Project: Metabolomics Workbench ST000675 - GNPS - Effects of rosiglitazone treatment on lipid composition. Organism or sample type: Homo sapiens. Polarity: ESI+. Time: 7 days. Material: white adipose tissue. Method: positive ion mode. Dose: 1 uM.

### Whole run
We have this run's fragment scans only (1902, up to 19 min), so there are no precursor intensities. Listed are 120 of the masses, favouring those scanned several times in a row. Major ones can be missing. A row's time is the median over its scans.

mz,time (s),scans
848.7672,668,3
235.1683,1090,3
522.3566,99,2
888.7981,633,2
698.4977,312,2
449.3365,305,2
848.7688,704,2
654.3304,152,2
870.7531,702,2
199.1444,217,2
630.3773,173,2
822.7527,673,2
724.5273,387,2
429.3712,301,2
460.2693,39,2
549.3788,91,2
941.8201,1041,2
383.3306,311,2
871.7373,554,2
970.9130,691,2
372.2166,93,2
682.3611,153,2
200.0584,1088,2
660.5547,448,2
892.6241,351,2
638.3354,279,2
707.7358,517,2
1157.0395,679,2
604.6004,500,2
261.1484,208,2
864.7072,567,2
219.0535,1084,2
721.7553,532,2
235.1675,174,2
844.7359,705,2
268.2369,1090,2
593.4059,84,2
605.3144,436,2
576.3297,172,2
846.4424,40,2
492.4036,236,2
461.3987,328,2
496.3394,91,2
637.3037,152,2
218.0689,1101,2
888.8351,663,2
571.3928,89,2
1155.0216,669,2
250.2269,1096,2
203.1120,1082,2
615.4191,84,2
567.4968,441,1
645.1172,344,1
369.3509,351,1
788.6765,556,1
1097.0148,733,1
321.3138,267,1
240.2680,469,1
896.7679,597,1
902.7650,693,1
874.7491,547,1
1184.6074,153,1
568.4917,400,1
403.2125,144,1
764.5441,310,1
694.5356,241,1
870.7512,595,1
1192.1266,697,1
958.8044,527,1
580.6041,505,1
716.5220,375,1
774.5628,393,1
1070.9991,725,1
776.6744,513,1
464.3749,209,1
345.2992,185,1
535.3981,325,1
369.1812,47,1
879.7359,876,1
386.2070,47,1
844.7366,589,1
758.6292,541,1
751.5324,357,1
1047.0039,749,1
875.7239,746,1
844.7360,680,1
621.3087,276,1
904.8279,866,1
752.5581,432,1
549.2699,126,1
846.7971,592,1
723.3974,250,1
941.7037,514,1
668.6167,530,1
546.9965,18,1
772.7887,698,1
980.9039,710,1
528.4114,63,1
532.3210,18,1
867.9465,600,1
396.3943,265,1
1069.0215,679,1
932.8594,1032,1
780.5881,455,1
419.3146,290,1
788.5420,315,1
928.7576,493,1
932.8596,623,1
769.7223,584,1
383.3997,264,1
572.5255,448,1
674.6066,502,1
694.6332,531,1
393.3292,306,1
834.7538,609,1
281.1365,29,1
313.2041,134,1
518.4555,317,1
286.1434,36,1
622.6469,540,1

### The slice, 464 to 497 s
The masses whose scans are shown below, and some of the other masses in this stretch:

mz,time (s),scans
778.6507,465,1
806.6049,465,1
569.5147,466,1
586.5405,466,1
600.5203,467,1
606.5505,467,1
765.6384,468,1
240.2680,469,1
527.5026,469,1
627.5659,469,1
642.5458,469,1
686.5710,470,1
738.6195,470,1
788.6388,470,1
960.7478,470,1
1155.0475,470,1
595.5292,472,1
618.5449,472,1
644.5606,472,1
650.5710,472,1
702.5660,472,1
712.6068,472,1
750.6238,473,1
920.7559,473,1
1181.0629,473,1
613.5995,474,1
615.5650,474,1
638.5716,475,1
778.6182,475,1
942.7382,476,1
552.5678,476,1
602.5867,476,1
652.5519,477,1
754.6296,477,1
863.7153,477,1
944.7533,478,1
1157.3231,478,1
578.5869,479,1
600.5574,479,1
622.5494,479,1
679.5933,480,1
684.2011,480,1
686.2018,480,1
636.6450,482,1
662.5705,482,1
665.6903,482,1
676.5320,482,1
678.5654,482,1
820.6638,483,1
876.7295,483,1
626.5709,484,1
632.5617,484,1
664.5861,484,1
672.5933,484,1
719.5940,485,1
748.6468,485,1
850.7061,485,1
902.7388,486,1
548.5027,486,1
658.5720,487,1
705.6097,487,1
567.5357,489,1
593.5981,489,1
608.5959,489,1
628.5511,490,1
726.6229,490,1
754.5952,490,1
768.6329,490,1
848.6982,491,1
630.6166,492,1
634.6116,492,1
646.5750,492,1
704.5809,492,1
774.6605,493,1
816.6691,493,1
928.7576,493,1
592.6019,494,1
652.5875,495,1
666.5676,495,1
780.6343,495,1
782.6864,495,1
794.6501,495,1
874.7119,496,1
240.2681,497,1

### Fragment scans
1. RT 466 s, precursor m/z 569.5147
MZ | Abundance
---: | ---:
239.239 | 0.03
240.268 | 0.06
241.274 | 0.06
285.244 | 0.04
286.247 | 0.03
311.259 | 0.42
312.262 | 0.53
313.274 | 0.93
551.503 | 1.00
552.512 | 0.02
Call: C35H69O5+; most likely C35H68O5 as [M+H]+. No structure assigned. Confidence 1.00. Likely class: Glycerolipids.
Peak assignments: 551.503: C35H67O4+ (loss of H2O) | 313.274: C19H37O3+ | 311.259: C19H35O3+ | 285.244: C17H33O3+

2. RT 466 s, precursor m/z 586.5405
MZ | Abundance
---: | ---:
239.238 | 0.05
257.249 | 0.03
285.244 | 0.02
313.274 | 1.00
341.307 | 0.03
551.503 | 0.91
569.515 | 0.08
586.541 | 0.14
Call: Elutes with scan 1, and the two masses fit one molecule, C35H68O5, as [M+H]+ there and [M+NH4]+ here. Fragments are those of a diacylglycerol. Mass fits DG 16:0_16:0, C35H68O5, as [M+NH4]+. The spectrum gives chain length, not branching or attachment site.
Peak assignments: 586.541: C35H72NO5+ (precursor) | 569.515: C35H69O5+ (loss of NH3) | 551.503: C35H67O4+ (loss of H2O + NH3) | 313.274: C19H37O3+ | 239.238: C16H31O+

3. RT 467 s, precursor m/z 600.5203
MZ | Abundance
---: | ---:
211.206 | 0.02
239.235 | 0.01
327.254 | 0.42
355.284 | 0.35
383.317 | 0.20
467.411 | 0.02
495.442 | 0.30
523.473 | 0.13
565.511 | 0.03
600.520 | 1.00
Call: triacylglycerol; TG 32:0; C35H66O6; [M+NH4]+. Only the total of carbons and double bonds is known.
Peak assignments: 600.520: C35H70NO6+ (precursor) | 523.473: C33H63O4+ (loss of C2H7NO2) | 495.442: C31H59O4+ | 467.411: C29H55O4+ | 383.317: C23H43O4+ | 355.284: C21H39O4+ | 327.254: C19H35O4+ | 211.206: C14H27O+

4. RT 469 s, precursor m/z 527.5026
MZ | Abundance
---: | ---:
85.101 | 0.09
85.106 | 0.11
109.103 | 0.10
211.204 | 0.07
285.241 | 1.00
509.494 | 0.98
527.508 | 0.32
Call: Ion formula C33H67O4+; adduct and structure open. Confidence 0.98.
Peak assignments: 527.508: C33H67O4+ (precursor) | 509.494: C33H65O3+ (loss of H2O) | 285.241: C17H33O3+ | 85.101: C6H13+

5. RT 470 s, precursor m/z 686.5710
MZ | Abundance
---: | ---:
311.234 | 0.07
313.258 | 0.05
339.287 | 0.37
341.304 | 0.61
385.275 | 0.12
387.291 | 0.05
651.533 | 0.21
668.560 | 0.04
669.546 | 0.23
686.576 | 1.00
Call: DG 40:6, C43H72O5, [M+NH4]+; diacylglycerol by its class-specific fragments.
Peak assignments: 686.576: C43H76NO5+ (precursor) | 669.546: C43H73O5+ (loss of NH3) | 668.560: C43H74NO4+ (loss of H2O) | 651.533: C43H71O4+ (loss of H2O + NH3) | 387.291: C25H39O3+ | 385.275: C25H37O3+ | 341.304: C21H41O3+

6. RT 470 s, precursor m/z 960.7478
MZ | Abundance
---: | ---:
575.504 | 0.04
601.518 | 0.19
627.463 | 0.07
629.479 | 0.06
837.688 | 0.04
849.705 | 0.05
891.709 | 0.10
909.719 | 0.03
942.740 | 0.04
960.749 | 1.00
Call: Precursor loses H2O to 942.740. No formula scored well. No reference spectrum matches.

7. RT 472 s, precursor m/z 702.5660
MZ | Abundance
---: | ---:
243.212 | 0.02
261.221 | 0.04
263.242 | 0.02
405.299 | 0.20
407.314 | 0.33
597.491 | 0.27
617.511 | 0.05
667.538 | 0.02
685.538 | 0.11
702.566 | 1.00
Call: C43H76NO6+; most likely C43H72O6 as [M+NH4]+. No structure assigned. Confidence 0.96.
Peak assignments: 702.566: C43H76NO6+ (precursor) | 685.538: C43H73O6+ (loss of NH3) | 617.511: C39H69O5+ (loss of C4H7NO) | 597.491: C39H65O4+ | 407.314: C25H43O4+ | 405.299: C25H41O4+ | 261.221: C18H29O+ | 243.212: C18H27+

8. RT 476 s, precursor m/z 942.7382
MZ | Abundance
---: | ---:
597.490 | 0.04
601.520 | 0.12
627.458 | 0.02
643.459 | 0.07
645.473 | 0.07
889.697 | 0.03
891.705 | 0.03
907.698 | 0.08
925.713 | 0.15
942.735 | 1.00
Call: Ion formula probably C57H100NO9+. Confidence 0.71.
Peak assignments: 942.735: C57H100NO9+ (precursor) | 925.713: C57H97O9+ (loss of NH3) | 907.698: C57H95O8+ (loss of H2O + NH3) | 889.697: C57H93O7+ (loss of 2 H2O + NH3) | 645.473: C39H65O7+ | 643.459: C39H63O7+ | 601.520: C39H69O4+ | 597.490: C39H65O4+

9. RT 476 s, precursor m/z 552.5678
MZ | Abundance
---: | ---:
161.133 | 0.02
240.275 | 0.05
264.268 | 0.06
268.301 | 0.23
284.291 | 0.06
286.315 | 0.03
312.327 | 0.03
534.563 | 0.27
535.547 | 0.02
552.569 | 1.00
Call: C36H74NO2+; most likely C36H73NO2 as [M+H]+. No structure assigned. Confidence 0.94.
Peak assignments: 552.569: C36H74NO2+ (precursor) | 535.547: C36H71O2+ (loss of NH3) | 534.563: C36H72NO+ (loss of H2O) | 312.327: C20H42NO+ | 268.301: C18H38N+ | 264.268: C18H34N+ | 161.133: C12H17+

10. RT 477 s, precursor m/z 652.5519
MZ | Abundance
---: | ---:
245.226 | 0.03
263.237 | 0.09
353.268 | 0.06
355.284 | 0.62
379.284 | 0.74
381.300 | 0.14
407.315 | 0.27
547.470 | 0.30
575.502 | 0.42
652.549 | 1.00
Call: Ion formula probably C39H74NO6+.
Peak assignments: 652.549: C39H74NO6+ (precursor) | 575.502: C37H67O4+ (loss of C2H7NO2) | 547.470: C35H63O4+ | 407.315: C25H43O4+ | 381.300: C23H41O4+ | 379.284: C23H39O4+ | 355.284: C21H39O4+ | 353.268: C21H37O4+ | 263.237: C18H31O+

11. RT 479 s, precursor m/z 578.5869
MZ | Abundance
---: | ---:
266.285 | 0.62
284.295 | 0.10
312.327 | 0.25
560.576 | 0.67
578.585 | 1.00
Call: Ion formula C38H76NO2+; adduct and structure open. Confidence 1.00.
Peak assignments: 578.585: C38H76NO2+ (precursor) | 560.576: C38H74NO+ (loss of H2O) | 312.327: C20H42NO+ | 284.295: C18H38NO+ | 266.285: C18H36N+

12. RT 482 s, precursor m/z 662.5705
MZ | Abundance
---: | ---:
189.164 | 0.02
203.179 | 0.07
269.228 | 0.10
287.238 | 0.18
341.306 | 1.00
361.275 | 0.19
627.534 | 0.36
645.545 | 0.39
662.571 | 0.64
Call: The fragments point to diacylglycerol: DG 18:0_20:4, C41H72O5, [M+NH4]+.
Peak assignments: 662.571: C41H76NO5+ (precursor) | 645.545: C41H73O5+ (loss of NH3) | 627.534: C41H71O4+ (loss of H2O + NH3) | 361.275: C23H37O3+ | 341.306: C21H41O3+ | 287.238: C20H31O+ | 269.228: C20H29+ | 203.179: C15H23+

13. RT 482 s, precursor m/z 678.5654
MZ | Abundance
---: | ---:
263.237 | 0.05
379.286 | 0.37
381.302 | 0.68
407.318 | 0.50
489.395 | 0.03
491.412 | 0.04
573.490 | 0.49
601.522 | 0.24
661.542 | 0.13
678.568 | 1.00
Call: [M+NH4]+ of TG 38:3, C41H72O6 (rule-based lipid annotation).
Peak assignments: 678.568: C41H76NO6+ (precursor) | 661.542: C41H73O6+ (loss of NH3) | 601.522: C39H69O4+ (loss of C2H7NO2) | 573.490: C37H65O4+ | 491.412: C31H55O4+ | 489.395: C31H53O4+ | 407.318: C25H43O4+ | 381.302: C23H41O4+ | 379.286: C23H39O4+ | 263.237: C18H31O+

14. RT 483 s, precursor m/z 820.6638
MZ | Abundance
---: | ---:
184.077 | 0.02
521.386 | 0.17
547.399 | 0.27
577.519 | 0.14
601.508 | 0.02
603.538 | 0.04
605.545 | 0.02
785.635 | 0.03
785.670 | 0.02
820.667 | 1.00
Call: Ion formula probably C49H90NO8+.
Peak assignments: 820.667: C49H90NO8+ (precursor) | 785.635: C49H85O7+ (loss of H2O + NH3) | 603.538: C39H71O4+ | 601.508: C35H69O7+ | 577.519: C37H69O4+ | 547.399: C33H55O6+ | 521.386: C31H53O6+ | 184.077: C12H10NO+

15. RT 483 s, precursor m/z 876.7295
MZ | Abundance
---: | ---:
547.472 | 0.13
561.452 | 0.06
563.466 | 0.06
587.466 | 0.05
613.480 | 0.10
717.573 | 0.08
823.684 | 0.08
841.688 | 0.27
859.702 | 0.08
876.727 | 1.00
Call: Ion formula probably C53H98NO8+.
Peak assignments: 876.727: C53H98NO8+ (precursor) | 859.702: C53H95O8+ (loss of NH3) | 841.688: C53H93O7+ (loss of H2O + NH3) | 823.684: C53H91O6+ (loss of 2 H2O + NH3) | 717.573: C44H77O7+ | 587.466: C37H63O5+ | 563.466: C35H63O5+ | 561.452: C35H61O5+ | 547.472: C35H63O4+

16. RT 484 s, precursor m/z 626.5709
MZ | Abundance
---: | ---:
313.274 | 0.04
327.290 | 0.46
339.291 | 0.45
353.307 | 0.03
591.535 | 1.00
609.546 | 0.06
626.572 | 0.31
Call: [M+NH4]+ of DG 17:0_18:1, C38H72O5 (rule-based lipid annotation).
Peak assignments: 626.572: C38H76NO5+ (precursor) | 609.546: C38H73O5+ (loss of NH3) | 591.535: C38H71O4+ (loss of H2O + NH3) | 339.291: C21H39O3+ | 327.290: C20H39O3+

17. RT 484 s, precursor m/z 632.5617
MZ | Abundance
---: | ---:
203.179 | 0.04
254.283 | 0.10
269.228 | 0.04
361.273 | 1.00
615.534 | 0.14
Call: C40H74NO4+; most likely C40H70O4 as [M+NH4]+. No structure assigned. Confidence 1.00. Likely class: Glycerolipids.
Peak assignments: 615.534: C40H71O4+ (loss of NH3) | 361.273: C23H37O3+ | 269.228: C20H29+ | 254.283: C17H36N+

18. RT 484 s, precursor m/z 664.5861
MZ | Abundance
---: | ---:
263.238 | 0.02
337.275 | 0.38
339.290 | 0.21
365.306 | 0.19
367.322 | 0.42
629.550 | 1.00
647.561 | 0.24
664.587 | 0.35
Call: Lipid: DG 38:3 (C41H74O5, [M+NH4]+).
Peak assignments: 664.587: C41H78NO5+ (precursor) | 647.561: C41H75O5+ (loss of NH3) | 629.550: C41H73O4+ (loss of H2O + NH3) | 367.322: C23H43O3+ | 365.306: C23H41O3+ | 339.290: C21H39O3+ | 337.275: C21H37O3+

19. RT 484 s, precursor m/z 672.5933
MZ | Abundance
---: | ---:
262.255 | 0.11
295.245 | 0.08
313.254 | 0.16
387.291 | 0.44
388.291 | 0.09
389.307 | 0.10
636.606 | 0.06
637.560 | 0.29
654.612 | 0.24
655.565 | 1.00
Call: C43H78NO4+; most likely C43H74O4 as [M+NH4]+. No structure assigned. Confidence 0.97.
Peak assignments: 655.565: C43H75O4+ (loss of NH3) | 637.560: C43H73O3+ (loss of H2O + NH3) | 389.307: C25H41O3+ | 387.291: C25H39O3+ | 313.254: C22H33O+ | 262.255: C18H32N+

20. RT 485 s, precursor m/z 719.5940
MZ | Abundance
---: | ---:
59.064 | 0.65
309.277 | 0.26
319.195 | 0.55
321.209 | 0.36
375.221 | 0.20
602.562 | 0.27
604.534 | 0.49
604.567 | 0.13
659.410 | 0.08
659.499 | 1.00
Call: Ion formula probably C43H79N2O6+. This ion alone may not settle the call.

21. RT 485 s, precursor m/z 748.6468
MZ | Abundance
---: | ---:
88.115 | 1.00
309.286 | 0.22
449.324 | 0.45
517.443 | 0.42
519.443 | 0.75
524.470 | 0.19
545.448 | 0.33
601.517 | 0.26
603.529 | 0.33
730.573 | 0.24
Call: Ion formula probably C46H86NO6+. A better scan would help confirm this.

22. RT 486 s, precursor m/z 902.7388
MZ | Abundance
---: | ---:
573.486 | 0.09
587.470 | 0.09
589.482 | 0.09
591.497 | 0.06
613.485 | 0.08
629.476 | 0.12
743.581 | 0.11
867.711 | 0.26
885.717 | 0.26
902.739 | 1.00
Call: Ion formula probably C55H100NO8+.
Peak assignments: 902.739: C55H100NO8+ (precursor) | 885.717: C55H97O8+ (loss of NH3) | 867.711: C55H95O7+ (loss of H2O + NH3) | 743.581: C46H79O7+ | 629.476: C39H65O6+ | 613.485: C39H65O5+ | 591.497: C37H67O5+ | 589.482: C37H65O5+ | 587.470: C37H63O5+ | 573.486: C37H65O4+

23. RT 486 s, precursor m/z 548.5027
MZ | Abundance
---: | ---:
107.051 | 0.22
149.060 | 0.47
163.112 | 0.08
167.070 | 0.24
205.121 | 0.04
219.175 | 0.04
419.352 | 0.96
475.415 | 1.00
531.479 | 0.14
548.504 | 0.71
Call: [M+NH4]+ of C35H62O3; probably Irganox 1076, CCCCCCCCCCCCCCCCCCOC(=O)CCc1cc(C(C)(C)C)c(O)c(C(C)(C)C)c1 or a near isomer. Confidence 0.87.
Structure candidates for C35H62O3 [M+NH4]+, most likely first: Irganox 1076, CCCCCCCCCCCCCCCCCCOC(=O)CCc1cc(C(C)(C)C)c(O)c(C(C)(C)C)c1: 0.39 | octadecyl 3-(2,3-ditert-butyl-4-hydroxyphenyl)propanoate, CCCCCCCCCCCCCCCCCCOC(=O)CCc1ccc(O)c(C(C)(C)C)c1C(C)(C)C: 0.03 | not listed: 0.58
Peak assignments: 548.504: C35H66NO3+ (precursor) | 531.479: C35H63O3+ (loss of NH3) | 475.415: C31H55O3+ (loss of C4H11N) | 419.352: C27H47O3+ | 219.175: C15H23O+ | 205.121: C13H17O2+ | 167.070: C9H11O3+ | 163.112: C11H15O+ | 149.060: C9H9O2+ | 107.051: C7H7O+

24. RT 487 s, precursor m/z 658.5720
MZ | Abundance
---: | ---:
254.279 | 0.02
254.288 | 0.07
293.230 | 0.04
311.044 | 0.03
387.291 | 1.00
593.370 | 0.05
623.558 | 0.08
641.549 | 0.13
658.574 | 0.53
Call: Precursor loses NH3 to 641.549. Candidate ion formulas, none certain: C40H77NNaO4+ 0.10. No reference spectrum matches.

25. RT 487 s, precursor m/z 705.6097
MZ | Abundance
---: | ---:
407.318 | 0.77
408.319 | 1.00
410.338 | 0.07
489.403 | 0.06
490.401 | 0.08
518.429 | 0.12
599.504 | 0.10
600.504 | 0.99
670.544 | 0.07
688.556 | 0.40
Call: Ion formula probably C43H81N2O5+. This ion alone may not settle the call.

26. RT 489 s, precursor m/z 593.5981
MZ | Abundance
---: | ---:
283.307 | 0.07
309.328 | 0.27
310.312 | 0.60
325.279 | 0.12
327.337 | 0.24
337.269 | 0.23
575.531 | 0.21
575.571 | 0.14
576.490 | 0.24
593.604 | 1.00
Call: C38H77N2O2+; most likely C38H76N2O2 as [M+H]+. No structure assigned. Confidence 0.71.
Structure candidates for C38H76N2O2 [M+H]+, most likely first: CCCCCCCCCCCCCCCCCC(=O)NCCNC(=O)CCCCCCCCCCCCCCCCC: 0.39 | CC(C)CCCCCCCCCCCCCCC(=O)NCCNC(=O)CCCCCCCCCCCCCCC(C)C: 0.14 | not listed: 0.47
Peak assignments: 593.604: C38H77N2O2+ (precursor) | 327.337: C20H43N2O+ | 310.312: C20H40NO+ | 309.328: C20H41N2+

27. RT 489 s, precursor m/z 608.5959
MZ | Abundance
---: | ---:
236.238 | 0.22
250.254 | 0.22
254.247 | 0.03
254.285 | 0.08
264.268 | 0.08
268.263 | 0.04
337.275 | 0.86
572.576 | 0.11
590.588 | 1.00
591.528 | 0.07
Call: C39H78NO3+; most likely C39H77NO3 as [M+H]+. No structure assigned. Confidence 0.97.
Peak assignments: 590.588: C39H76NO2+ (loss of H2O) | 572.576: C39H74NO+ (loss of 2 H2O) | 264.268: C18H34N+ | 254.285: C17H36N+ | 250.254: C17H32N+ | 236.238: C16H30N+

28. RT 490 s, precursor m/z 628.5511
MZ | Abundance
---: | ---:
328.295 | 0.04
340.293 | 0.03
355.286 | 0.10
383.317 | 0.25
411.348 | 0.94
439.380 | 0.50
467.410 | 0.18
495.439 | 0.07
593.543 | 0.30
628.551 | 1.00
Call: Ion formula C37H74NO6+; adduct and structure open. Confidence 1.00.
Peak assignments: 628.551: C37H74NO6+ (precursor) | 495.439: C31H59O4+ | 467.410: C29H55O4+ | 439.380: C27H51O4+ | 411.348: C25H47O4+ | 383.317: C23H43O4+ | 355.286: C21H39O4+

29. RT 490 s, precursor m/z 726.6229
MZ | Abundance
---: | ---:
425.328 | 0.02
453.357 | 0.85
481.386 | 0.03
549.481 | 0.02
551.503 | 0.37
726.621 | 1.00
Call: Ion formula probably C43H84NO7+.
Peak assignments: 726.621: C43H84NO7+ (precursor) | 551.503: C35H67O4+ | 453.357: C27H49O5+

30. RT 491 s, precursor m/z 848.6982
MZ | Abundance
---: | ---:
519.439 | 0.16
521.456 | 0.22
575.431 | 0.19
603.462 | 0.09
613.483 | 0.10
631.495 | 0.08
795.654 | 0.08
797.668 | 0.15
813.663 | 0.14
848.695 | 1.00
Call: Ion formula probably C51H94NO8+.
Peak assignments: 848.695: C51H94NO8+ (precursor) | 813.663: C51H89O7+ (loss of H2O + NH3) | 795.654: C51H87O6+ (loss of 2 H2O + NH3) | 631.495: C39H67O6+ | 603.462: C37H63O6+ | 575.431: C35H59O6+ | 521.456: C33H61O4+ | 519.439: C33H59O4+

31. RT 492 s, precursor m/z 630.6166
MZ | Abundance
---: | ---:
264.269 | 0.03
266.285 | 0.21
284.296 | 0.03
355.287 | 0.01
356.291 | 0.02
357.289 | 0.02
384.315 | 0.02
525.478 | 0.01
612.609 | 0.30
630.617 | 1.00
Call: [M+H]+ of C42H79NO2; probably N-(3-hydroxyoctadec-4-en-2-yl)tetracosa-2,4-dienamide, CCCCCCCCCCCCCC=CC(O)C(C)NC(=O)C=CC=CCCCCCCCCCCCCCCCCCCC or a near isomer. Confidence 0.72.
Peak assignments: 630.617: C42H80NO2+ (precursor) | 612.609: C42H78NO+ (loss of H2O) | 284.296: C18H38NO+ | 266.285: C18H36N+ | 264.269: C18H34N+

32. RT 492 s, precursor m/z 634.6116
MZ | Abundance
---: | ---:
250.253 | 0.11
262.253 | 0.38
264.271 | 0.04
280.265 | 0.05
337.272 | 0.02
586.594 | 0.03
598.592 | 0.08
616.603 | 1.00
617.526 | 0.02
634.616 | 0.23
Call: C41H80NO3+; most likely C41H79NO3 as [M+H]+. No structure assigned. Confidence 0.99.
Peak assignments: 634.616: C41H80NO3+ (precursor) | 616.603: C41H78NO2+ (loss of H2O) | 598.592: C41H76NO+ (loss of 2 H2O) | 280.265: C18H34NO+ | 264.271: C18H34N+ | 262.253: C18H32N+ | 250.253: C17H32N+

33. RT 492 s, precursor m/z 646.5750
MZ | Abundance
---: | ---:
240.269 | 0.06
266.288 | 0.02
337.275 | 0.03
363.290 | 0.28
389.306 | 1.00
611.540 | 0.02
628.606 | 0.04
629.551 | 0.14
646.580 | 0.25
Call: Ion formula probably C41H76NO4+.
Peak assignments: 646.580: C41H76NO4+ (precursor) | 629.551: C41H73O4+ (loss of NH3) | 389.306: C25H41O3+ | 363.290: C23H39O3+ | 240.269: C16H34N+

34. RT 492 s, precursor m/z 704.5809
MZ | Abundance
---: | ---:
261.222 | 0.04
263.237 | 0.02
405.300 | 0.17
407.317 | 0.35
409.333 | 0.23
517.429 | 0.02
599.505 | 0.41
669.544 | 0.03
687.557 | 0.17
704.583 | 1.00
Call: Level 3: TG 40:4 | C43H74O6 | [M+NH4]+. Sum composition; the individual chains are not resolved.
Peak assignments: 704.583: C43H78NO6+ (precursor) | 687.557: C43H75O6+ (loss of NH3) | 669.544: C43H73O5+ (loss of H2O + NH3) | 599.505: C39H67O4+ | 517.429: C33H57O4+ | 409.333: C25H45O4+ | 407.317: C25H43O4+ | 405.300: C25H41O4+ | 263.237: C18H31O+ | 261.222: C18H29O+

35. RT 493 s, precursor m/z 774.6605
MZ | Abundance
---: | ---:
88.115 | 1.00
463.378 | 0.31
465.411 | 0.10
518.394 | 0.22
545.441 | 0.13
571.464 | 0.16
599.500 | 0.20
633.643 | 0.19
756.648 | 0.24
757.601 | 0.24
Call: Ion formula probably C48H88NO6+.

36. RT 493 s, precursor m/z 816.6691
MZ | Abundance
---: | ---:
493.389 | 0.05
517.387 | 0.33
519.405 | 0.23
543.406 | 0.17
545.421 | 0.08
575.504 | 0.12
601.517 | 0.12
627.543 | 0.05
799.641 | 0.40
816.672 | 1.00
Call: Ion formula probably C50H90NO7+.
Peak assignments: 816.672: C50H90NO7+ (precursor) | 799.641: C50H87O7+ (loss of NH3) | 601.517: C39H69O4+ | 575.504: C37H67O4+ | 545.421: C34H57O5+ | 543.406: C34H55O5+ | 519.405: C32H55O5+ | 517.387: C32H53O5+ | 493.389: C30H53O5+

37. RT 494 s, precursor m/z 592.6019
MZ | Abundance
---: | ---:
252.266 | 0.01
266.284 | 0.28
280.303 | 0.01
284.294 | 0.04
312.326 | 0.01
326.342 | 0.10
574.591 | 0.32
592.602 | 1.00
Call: Ion formula C39H78NO2+; adduct and structure open. Confidence 1.00. Likely class: Sphingolipids.
Peak assignments: 592.602: C39H78NO2+ (precursor) | 574.591: C39H76NO+ (loss of H2O) | 326.342: C21H44NO+ | 284.294: C18H38NO+ | 266.284: C18H36N+

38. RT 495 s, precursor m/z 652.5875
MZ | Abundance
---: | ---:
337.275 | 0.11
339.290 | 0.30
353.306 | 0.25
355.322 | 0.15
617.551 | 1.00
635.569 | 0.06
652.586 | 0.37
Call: Lipid: DG 37:2 (C40H74O5, [M+NH4]+).
Peak assignments: 652.586: C40H78NO5+ (precursor) | 617.551: C40H73O4+ (loss of H2O + NH3) | 355.322: C22H43O3+ | 353.306: C22H41O3+ | 339.290: C21H39O3+ | 337.275: C21H37O3+

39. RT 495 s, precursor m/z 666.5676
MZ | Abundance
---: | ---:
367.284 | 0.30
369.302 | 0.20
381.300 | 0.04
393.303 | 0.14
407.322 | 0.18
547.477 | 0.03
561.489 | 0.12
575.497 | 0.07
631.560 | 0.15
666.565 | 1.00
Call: triacylglycerol; TG 37:2; C40H72O6; [M+NH4]+. Only the total of carbons and double bonds is known.
Peak assignments: 666.565: C40H76NO6+ (precursor) | 561.489: C36H65O4+ | 393.303: C24H41O4+ | 381.300: C23H41O4+ | 369.302: C22H41O4+ | 367.284: C22H39O4+

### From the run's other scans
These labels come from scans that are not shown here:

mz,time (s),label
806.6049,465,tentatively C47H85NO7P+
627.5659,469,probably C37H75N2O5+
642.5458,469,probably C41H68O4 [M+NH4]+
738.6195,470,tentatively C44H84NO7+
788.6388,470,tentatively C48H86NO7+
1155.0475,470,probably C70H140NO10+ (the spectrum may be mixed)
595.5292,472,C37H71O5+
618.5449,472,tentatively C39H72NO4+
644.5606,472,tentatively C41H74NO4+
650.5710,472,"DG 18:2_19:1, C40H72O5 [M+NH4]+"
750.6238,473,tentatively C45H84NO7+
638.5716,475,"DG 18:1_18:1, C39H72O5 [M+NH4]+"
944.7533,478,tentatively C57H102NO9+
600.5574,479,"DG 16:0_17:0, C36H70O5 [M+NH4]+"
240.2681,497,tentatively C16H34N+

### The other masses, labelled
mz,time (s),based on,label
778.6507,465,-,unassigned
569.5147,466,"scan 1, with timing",probably [M+H]+ of the molecule that gives 586.5405 (DG 16:0_16:0)
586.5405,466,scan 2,"DG 16:0_16:0, C35H68O5 [M+NH4]+"
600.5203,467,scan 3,"TG 32:0, C35H66O6 [M+NH4]+"
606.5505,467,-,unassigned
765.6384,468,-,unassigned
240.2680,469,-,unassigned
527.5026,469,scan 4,C33H67O4+
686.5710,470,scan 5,"DG 40:6, C43H72O5 [M+NH4]+"
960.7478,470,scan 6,unassigned
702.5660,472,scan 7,probably C43H72O6 [M+NH4]+
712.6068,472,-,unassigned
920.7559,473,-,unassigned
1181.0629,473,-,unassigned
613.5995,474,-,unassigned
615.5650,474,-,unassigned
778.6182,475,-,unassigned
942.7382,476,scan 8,tentatively C57H100NO9+
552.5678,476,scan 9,probably C36H73NO2 [M+H]+
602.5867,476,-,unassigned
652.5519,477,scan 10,tentatively C39H74NO6+
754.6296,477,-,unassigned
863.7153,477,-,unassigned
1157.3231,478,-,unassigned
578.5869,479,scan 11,C38H76NO2+
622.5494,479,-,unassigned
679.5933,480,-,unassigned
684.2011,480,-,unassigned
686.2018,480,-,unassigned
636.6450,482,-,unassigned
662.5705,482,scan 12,"DG 18:0_20:4, C41H72O5 [M+NH4]+"
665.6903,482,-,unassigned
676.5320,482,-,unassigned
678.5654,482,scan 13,"TG 38:3, C41H72O6 [M+NH4]+"
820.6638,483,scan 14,tentatively C49H90NO8+
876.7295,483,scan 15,tentatively C53H98NO8+
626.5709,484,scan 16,"DG 17:0_18:1, C38H72O5 [M+NH4]+"
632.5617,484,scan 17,probably C40H70O4 [M+NH4]+
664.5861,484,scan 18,"DG 38:3, C41H74O5 [M+NH4]+"
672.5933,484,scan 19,probably C43H74O4 [M+NH4]+
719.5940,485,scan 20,tentatively C43H79N2O6+
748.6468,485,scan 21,tentatively C46H86NO6+
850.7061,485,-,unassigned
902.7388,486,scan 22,tentatively C55H100NO8+
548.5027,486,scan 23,"likely Irganox 1076 or an isomer, C35H62O3 [M+NH4]+, usually a lab contaminant"
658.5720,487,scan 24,unassigned
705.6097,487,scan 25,tentatively C43H81N2O5+
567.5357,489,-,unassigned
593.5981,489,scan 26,probably C38H76N2O2 [M+H]+
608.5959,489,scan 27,probably C39H77NO3 [M+H]+
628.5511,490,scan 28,C37H74NO6+
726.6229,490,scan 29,tentatively C43H84NO7+
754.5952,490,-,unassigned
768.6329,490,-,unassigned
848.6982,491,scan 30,tentatively C51H94NO8+
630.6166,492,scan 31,"likely N-(3-hydroxyoctadec-4-en-2-yl)tetracosa-2,4-dienamide or an isomer, C42H79NO2 [M+H]+"
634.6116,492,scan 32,probably C41H79NO3 [M+H]+
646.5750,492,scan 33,tentatively C41H76NO4+
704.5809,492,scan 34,"TG 40:4, C43H74O6 [M+NH4]+"
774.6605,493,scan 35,tentatively C48H88NO6+
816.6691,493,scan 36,tentatively C50H90NO7+
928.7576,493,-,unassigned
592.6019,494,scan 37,C39H78NO2+
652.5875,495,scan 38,"DG 37:2, C40H74O5 [M+NH4]+"
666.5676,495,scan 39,"TG 37:2, C40H72O6 [M+NH4]+"
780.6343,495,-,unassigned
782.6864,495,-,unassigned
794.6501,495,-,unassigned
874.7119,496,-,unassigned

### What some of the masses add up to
- At 466 s, 2 masses probably come from one molecule, DG 16:0_16:0 (C35H68O5): 586.5405 [M+NH4]+ and 569.5147 [M+H]+.